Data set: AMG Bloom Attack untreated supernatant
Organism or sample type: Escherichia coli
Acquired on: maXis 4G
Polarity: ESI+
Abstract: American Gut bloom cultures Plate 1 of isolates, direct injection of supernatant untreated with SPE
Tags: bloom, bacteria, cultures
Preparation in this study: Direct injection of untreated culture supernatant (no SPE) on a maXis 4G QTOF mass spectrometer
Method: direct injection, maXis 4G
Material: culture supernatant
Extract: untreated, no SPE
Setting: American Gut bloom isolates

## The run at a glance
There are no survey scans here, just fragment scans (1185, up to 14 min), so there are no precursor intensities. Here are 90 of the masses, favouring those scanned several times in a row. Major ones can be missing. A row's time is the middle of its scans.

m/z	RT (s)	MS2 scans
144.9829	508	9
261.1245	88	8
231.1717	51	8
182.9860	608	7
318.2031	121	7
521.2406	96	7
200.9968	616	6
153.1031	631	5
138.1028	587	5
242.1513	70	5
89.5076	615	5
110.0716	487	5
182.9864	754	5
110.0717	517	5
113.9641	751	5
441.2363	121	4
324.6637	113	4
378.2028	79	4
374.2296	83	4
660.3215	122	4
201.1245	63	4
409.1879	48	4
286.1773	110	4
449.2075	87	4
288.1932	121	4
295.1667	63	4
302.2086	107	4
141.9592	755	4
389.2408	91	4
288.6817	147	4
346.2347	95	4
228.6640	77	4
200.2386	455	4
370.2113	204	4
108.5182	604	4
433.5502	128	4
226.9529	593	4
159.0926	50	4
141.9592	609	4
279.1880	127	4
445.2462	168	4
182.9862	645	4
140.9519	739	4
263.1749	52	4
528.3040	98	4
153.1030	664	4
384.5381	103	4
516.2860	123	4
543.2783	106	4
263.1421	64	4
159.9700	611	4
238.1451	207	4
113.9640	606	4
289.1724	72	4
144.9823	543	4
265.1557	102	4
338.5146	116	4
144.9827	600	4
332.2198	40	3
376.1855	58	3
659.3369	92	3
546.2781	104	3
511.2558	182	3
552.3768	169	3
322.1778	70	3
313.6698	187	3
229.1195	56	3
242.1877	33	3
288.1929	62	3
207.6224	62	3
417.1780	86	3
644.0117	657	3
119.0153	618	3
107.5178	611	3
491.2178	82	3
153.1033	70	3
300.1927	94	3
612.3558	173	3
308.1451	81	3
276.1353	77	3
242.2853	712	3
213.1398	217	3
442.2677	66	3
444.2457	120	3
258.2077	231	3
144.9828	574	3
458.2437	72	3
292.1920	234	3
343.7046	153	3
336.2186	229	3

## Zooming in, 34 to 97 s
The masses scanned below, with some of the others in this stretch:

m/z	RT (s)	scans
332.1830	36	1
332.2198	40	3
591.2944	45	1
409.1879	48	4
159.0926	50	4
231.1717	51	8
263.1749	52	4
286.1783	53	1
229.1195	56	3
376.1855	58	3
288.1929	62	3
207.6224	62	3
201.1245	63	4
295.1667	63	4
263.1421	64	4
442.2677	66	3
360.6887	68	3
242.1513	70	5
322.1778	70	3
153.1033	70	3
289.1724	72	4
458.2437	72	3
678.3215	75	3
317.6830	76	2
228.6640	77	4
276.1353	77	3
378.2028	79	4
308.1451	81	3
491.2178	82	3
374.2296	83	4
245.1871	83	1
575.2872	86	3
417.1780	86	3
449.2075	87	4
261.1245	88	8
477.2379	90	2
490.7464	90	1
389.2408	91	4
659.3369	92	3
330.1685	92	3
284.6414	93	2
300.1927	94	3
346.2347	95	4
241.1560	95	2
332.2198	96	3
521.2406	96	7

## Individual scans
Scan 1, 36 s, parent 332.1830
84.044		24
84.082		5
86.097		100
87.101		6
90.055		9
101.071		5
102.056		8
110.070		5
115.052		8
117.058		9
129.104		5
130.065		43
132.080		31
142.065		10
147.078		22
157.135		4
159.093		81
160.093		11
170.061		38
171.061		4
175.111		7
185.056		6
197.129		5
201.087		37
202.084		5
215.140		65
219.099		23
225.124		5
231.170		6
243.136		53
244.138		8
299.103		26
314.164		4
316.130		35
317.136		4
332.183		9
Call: Ion C14H26N3O6+, likely [M+H]+ of C14H25N3O6; structure open.
Structure candidates for C14H25N3O6 [M+H]+, most likely first:
Ile-Glu-Ala, CCC(C)C(N)C(=O)NC(CCC(=O)O)C(=O)NC(C)C(=O)O: 0.31
something else: 0.69
Fragment ions:
84.044: C4H6NO+
84.082: C5H10N+
86.097: C5H12N+
90.055: C3H8NO2+
101.071: C4H9N2O+
102.056: C4H8NO2+
129.104: C6H13N2O+
130.065: C9H8N+
132.080: C9H10N+
142.065: C10H8N+
147.078: C5H11N2O3+
159.093: C10H11N2+
170.061: C11H8NO+
171.061: C3H11N2O6+
185.056: C7H9N2O4+
197.129: C10H17N2O2+
201.087: C8H13N2O4+
215.140: C10H19N2O3+
219.099: C8H15N2O5+
225.124: C11H17N2O3+
231.170: C11H23N2O3+
243.136: C11H19N2O4+ loss of C3H7NO2
332.183: precursor

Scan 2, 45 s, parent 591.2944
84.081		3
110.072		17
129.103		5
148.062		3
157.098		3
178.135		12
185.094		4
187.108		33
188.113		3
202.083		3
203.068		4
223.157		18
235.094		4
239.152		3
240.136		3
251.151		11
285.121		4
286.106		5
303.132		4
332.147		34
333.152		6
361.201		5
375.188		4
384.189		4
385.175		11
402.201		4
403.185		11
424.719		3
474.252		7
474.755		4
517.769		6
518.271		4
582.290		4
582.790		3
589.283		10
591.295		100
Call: Small ions: 84.081 C5H10N+.

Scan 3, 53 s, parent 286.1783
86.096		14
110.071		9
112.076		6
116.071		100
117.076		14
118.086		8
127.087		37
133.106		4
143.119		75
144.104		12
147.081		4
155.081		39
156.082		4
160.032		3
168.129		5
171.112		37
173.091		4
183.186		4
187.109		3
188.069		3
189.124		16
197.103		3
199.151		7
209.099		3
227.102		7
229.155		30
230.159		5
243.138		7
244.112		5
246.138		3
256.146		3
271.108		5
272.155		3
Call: Ion C13H24N3O4+, likely [M+H]+ of C13H23N3O4; structure open.
Structure candidates for C13H23N3O4 [M+H]+, most likely first:
Ile-Gly-Pro, CCC(C)C(N)C(=O)NCC(=O)N1CCCC1C(=O)O: 0.13
CC(C)CC(N)C(=O)NCC(=O)N1CCCC1C(=O)O: 0.09
Gly-Leu-Pro, CC(C)CC(NC(=O)CN)C(=O)N1CCCC1C(=O)O: 0.03
something else: 0.75
Fragment ions:
86.096: C5H12N+
110.071: C5H8N3+
112.076: C6H10NO+
116.071: C5H10NO2+
118.086: C5H12NO2+
127.087: C6H11N2O+
143.119: C7H15N2O+
155.081: C7H11N2O2+
171.112: C8H15N2O2+
173.091: C7H13N2O3+
183.186: C11H23N2+
189.124: C8H17N2O3+ loss of C5H7NO
227.102: C10H15N2O4+ loss of C3H9N
229.155: C11H21N2O3+ loss of C2H3NO

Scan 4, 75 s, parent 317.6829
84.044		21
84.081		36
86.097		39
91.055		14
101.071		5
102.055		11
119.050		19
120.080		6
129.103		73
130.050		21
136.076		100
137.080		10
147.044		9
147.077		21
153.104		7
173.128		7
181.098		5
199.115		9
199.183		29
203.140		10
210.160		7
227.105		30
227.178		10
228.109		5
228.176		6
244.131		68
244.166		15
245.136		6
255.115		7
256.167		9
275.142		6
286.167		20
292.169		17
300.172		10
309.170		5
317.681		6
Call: Small ions: 102.055 C4H8NO2+, 101.071 C4H9N2O+, 91.055 C7H7+, 86.097 C5H12N+, 84.081 C5H10N+, 84.044 C4H6NO+. Often a marker: 86.097 (leucine or isoleucine immonium), 84.081 (lysine or pipecolate immonium), 84.044 (glutamate or glutamine fragment); isomers are possible.

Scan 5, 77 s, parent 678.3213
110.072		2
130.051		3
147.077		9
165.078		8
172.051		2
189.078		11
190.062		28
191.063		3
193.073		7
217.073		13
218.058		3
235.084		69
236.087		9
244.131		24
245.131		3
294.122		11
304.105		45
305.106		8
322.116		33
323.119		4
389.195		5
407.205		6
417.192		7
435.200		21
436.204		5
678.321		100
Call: Tentative composition C29H44N9O10+.
Fragment ions:
130.051: C5H8NO3+
147.077: C5H11N2O3+
165.078: C7H9N4O+
189.078: C9H9N4O+
190.062: C9H8N3O2+
193.073: C8H9N4O2+
218.058: C10H8N3O3+
235.084: C10H11N4O3+
678.321: precursor

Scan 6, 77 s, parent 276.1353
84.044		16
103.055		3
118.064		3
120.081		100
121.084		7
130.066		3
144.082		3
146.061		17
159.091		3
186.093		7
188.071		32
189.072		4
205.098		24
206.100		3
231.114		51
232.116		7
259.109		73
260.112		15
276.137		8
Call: [M+H]+ of C14H17N3O3; a weak lead is Alanyl-tryptophan, CC(N)C(=O)NC(Cc1c[nH]c2ccccc12)C(=O)O or something close to it. Class: Carboxylic acids and derivatives.
Fragment ions:
84.044: C4H6NO+
120.081: C8H10N+
146.061: C9H8NO+
186.093: C12H12NO+ loss of C2H6N2O2
188.071: C11H10NO2+ loss of C3H8N2O
205.098: C11H13N2O2+ loss of C3H5NO
231.114: C13H15N2O2+ loss of CH3NO
259.109: C14H15N2O3+ loss of NH3
276.137: precursor

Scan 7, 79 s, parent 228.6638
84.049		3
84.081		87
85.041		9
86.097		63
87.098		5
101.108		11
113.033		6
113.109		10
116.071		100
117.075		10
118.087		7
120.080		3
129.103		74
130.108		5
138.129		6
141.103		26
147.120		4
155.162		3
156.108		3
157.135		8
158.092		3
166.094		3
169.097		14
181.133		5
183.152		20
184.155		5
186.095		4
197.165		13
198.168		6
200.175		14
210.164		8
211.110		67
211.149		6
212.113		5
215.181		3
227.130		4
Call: No annotation.

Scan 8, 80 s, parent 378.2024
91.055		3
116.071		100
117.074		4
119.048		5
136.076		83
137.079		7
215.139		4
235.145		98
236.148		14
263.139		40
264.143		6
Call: [M+H]+ of C19H27N3O5; probably Tyr-Val-Pro, CC(C)C(NC(=O)C(N)Cc1ccc(O)cc1)C(=O)N1CCCC1C(=O)O or a near isomer. Class: Carboxylic acids and derivatives.
Fragment ions:
116.071: C5H10NO2+
136.076: C8H10NO+
215.139: C10H19N2O3+
235.145: C13H19N2O2+
263.139: C14H19N2O3+

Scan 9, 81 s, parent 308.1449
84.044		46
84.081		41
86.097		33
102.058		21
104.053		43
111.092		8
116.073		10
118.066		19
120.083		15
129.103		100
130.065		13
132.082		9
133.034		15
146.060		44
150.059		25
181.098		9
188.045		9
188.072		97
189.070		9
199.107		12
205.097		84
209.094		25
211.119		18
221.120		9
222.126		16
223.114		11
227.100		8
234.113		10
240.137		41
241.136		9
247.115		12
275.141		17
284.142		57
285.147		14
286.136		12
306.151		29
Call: Small ions: 132.082 C9H10N+, 118.066 C8H8N+, 111.092 C6H11N2+, 86.097 C5H12N+, 84.081 C5H10N+. Often a marker: 86.097 (leucine or isoleucine immonium), 84.081 (lysine or pipecolate immonium); isomers are possible.

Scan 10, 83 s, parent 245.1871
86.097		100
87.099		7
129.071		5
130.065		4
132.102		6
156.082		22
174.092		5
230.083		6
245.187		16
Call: [M+H]+ of C12H24N2O3; probably Leucylleucine, CC(C)CC(N)C(=O)NC(CC(C)C)C(=O)O or a near isomer.
Fragment ions:
86.097: C5H12N+
129.071: C10H9+
130.065: C9H8N+
132.102: C6H14NO2+
245.187: precursor

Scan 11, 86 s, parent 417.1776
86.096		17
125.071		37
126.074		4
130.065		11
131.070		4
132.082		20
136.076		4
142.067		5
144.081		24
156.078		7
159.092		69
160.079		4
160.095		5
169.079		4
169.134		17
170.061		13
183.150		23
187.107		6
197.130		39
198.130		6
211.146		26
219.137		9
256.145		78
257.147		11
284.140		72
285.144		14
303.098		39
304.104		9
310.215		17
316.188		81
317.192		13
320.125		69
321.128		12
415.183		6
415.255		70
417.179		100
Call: [M+H]+ of C20H24N4O6; probably O=C(O)CC(NC(=O)C(Cc1c[nH]c2ccccc12)NC(=O)C1CCCN1)C(=O)O or a near isomer.
Fragment ions:
86.096: C5H12N+
125.071: C6H9N2O+
130.065: C9H8N+
132.082: C9H10N+
136.076: C8H10NO+
142.067: C10H8N+
144.081: C10H10N+
156.078: C6H10N3O2+
159.092: C10H11N2+
169.134: C9H17N2O+
170.061: C11H8NO+
183.150: C10H19N2O+
187.107: C8H15N2O3+
197.130: C10H17N2O2+
211.146: C11H19N2O2+
219.137: C12H17N3O+•
256.145: C15H18N3O+
284.140: C16H18N3O2+
303.098: C15H15N2O5+
316.188: C17H24N4O2+•
320.125: C15H18N3O5+ loss of C5H7NO
417.179: precursor

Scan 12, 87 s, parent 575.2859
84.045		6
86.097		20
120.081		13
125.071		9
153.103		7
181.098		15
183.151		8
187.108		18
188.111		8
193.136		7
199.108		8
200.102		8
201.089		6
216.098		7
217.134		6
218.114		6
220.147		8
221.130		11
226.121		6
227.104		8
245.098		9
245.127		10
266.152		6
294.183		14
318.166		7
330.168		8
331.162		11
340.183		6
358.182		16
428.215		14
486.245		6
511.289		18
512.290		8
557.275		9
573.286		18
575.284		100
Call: Tentative composition C27H39N6O8+. The call may need more than this one scan.
Structure candidates for C27H38N6O8 [M+H]+, most likely first:
NC(=O)CCC(NC(=O)C1CCCN1C(=O)C1CCCN1C(=O)C(N)Cc1ccccc1)C(=O)NC(CO)C(=O)O: 0.32
something else: 0.68
Fragment ions:
84.045: C4H6NO+
86.097: C5H12N+
120.081: C8H10N+
125.071: C6H9N2O+
153.103: C8H13N2O+
181.098: C9H13N2O2+
187.108: C8H15N2O3+
199.108: C9H15N2O3+
200.102: C6H12N6O2+•
216.098: C8H14N3O4+
217.134: C13H17N2O+
218.114: C8H16N3O4+
221.130: C12H17N2O2+
294.183: C15H24N3O3+
330.168: C14H24N3O6+
331.162: C13H23N4O6+
340.183: C11H26N5O7+
358.182: C24H24NO2+
428.215: C18H30N5O7+
486.245: C20H34N6O8+•
557.275: C27H37N6O7+ loss of H2O
575.284: precursor

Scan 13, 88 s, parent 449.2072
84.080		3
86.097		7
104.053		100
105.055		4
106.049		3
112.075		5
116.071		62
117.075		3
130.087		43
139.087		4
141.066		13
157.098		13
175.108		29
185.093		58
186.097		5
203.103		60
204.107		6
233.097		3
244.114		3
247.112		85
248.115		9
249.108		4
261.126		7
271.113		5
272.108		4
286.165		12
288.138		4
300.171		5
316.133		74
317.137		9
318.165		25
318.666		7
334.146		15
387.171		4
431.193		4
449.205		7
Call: [M+H]+ of C18H32N4O7S; probably CSCCC(NC(=O)C(NC(=O)C(N)C(C)O)C(C)O)C(=O)N1CCCC1C(=O)O or a near isomer.
Fragment ions:
86.097: C5H12N+
104.053: C4H10NS+
112.075: C6H10NO+
116.071: C5H10NO2+
130.087: C6H12NO2+
141.066: C6H9N2O2+
157.098: C7H13N2O2+
175.108: C7H15N2O3+
185.093: C8H13N2O3+
203.103: C8H15N2O4+
247.112: C10H19N2O3S+
249.108: C9H17N2O6+
261.126: C11H21N2O3S+
271.113: C12H19N2O3S+
272.108: C11H18N3O3S+
286.165: C14H24NO5+
300.171: C17H22N3O2+
316.133: C13H22N3O4S+
387.171: C16H27N4O5S+ loss of C2H6O2
449.205: precursor

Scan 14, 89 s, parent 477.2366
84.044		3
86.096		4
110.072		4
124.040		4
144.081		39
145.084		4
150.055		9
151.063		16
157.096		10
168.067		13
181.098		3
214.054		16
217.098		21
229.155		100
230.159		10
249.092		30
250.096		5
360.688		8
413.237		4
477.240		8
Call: Ion C20H37N4O7S+, likely [M+H]+ of C20H36N4O7S; structure open. This scan alone may not settle the call.
Structure candidates for C20H36N4O7S [M+H]+, most likely first:
CCC(C)C(NC(=O)C1CCCN1C(=O)C(CCS(C)=O)NC(=O)C(N)C(C)O)C(=O)O (in silico): 0.07
CC(C)CC(NC(=O)C1CCCN1C(=O)C(CCS(C)=O)NC(=O)C(N)C(C)O)C(=O)O (in silico): 0.03
something else: 0.90
Fragment ions:
86.096: C5H12N+
124.040: C6H6NO2+
144.081: C10H10N+
150.055: C8H8NO2+
151.063: C6H7N4O+
168.067: C8H10NO3+
214.054: C9H12NO3S+
217.098: C12H13N2O2+
229.155: C11H21N2O3+
477.240: precursor

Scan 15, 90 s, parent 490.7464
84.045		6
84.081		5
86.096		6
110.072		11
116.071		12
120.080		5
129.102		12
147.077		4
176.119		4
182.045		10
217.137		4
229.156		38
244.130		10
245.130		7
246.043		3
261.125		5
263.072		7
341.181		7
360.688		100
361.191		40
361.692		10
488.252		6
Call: Small ions: 116.071 C5H10NO2+, 86.096 C5H12N+, 84.081 C5H10N+, 84.045 C4H6NO+.

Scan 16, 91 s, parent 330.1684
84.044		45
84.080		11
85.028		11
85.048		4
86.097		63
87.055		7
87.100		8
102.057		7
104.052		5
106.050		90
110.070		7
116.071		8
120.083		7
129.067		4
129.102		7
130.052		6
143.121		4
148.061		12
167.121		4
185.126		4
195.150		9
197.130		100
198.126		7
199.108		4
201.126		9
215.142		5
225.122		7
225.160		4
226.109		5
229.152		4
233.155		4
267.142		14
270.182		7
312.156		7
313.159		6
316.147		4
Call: Ion C14H24N3O6+, likely [M+H]+ of C14H23N3O6; structure open. This scan alone may not settle the call.
Fragment ions:
84.044: C4H6NO+
84.080: C5H10N+
86.097: C5H12N+
87.055: C3H7N2O+
106.050: C3H8NO3+
116.071: C5H10NO2+
129.067: C5H9N2O2+
129.102: C6H13N2O+
148.061: C5H10NO4+
195.150: C11H19N2O+
197.130: C10H17N2O2+
199.108: C9H15N2O3+
225.160: C12H21N2O2+
226.109: C11H16NO4+
312.156: C14H22N3O5+ loss of H2O

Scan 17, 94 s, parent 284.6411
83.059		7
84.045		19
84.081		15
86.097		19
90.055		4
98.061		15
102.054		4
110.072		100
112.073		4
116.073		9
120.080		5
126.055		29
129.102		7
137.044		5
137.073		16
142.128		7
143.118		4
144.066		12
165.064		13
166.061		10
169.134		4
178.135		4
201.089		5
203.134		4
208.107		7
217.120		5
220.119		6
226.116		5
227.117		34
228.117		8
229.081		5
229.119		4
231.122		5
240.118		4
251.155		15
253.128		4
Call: Small ions: 84.081 C5H10N+, 84.045 C4H6NO+. Often a marker: 84.045 (glutamate or glutamine fragment); isomers are possible.

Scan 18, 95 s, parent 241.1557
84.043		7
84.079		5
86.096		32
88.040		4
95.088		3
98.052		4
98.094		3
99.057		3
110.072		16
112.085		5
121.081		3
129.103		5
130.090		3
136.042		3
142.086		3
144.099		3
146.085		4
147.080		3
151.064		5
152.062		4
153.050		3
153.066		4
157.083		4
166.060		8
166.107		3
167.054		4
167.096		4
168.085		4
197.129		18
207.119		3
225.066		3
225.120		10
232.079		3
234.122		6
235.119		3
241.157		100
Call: Tentative composition C12H21N2O3+.
Fragment ions:
86.096: C5H12N+
88.040: C3H6NO2+
99.057: C4H7N2O+
129.103: C6H13N2O+
142.086: C7H12NO2+ loss of C5H9NO
146.085: C9H10N2+•
147.080: C10H11O+
151.064: C8H9NO2+•
153.066: C7H9N2O2+ loss of C5H12O
167.096: C9H13NO2+•
197.129: C10H17N2O2+ loss of C2H4O
241.157: precursor

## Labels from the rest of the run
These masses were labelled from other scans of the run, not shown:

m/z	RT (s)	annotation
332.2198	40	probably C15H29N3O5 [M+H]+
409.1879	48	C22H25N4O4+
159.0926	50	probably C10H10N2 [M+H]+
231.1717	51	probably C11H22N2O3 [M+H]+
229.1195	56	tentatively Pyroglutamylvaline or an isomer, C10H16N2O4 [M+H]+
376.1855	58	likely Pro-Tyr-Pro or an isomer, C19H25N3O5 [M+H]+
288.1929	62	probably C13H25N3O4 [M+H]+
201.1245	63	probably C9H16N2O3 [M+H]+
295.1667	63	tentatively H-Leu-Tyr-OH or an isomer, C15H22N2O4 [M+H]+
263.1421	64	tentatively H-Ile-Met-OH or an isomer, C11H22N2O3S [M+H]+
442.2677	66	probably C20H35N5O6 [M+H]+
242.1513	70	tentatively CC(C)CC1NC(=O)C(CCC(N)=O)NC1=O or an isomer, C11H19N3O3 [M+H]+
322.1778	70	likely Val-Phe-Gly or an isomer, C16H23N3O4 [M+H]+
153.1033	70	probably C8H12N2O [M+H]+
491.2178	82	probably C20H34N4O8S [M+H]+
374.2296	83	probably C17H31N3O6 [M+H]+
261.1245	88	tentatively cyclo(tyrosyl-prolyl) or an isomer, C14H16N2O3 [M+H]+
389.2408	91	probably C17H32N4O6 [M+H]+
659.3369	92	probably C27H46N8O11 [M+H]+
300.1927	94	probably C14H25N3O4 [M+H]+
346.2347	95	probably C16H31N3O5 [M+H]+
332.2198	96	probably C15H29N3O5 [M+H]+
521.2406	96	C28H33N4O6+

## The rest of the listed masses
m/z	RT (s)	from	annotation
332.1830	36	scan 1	probably C14H25N3O6 [M+H]+
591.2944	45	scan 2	not assigned
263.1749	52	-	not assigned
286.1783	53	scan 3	probably C13H23N3O4 [M+H]+
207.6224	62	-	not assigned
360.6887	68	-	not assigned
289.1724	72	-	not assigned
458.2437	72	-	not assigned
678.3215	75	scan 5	tentatively C29H44N9O10+
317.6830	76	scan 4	not assigned
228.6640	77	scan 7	not assigned
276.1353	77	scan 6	tentatively Alanyl-tryptophan or an isomer, C14H17N3O3 [M+H]+
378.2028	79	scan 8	likely Tyr-Val-Pro or an isomer, C19H27N3O5 [M+H]+
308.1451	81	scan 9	not assigned
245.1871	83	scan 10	likely Leucylleucine or an isomer, C12H24N2O3 [M+H]+
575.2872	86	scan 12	tentatively C27H39N6O8+
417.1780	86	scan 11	likely O=C(O)CC(NC(=O)C(Cc1c[nH]c2ccccc12)NC(=O)C1CCCN1)C(=O)O or an isomer, C20H24N4O6 [M+H]+
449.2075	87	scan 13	likely CSCCC(NC(=O)C(NC(=O)C(N)C(C)O)C(C)O)C(=O)N1CCCC1C(=O)O or an isomer, C18H32N4O7S [M+H]+
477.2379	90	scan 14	probably C20H36N4O7S [M+H]+
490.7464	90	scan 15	not assigned
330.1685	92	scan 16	probably C14H23N3O6 [M+H]+
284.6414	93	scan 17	not assigned
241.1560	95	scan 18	tentatively C12H21N2O3+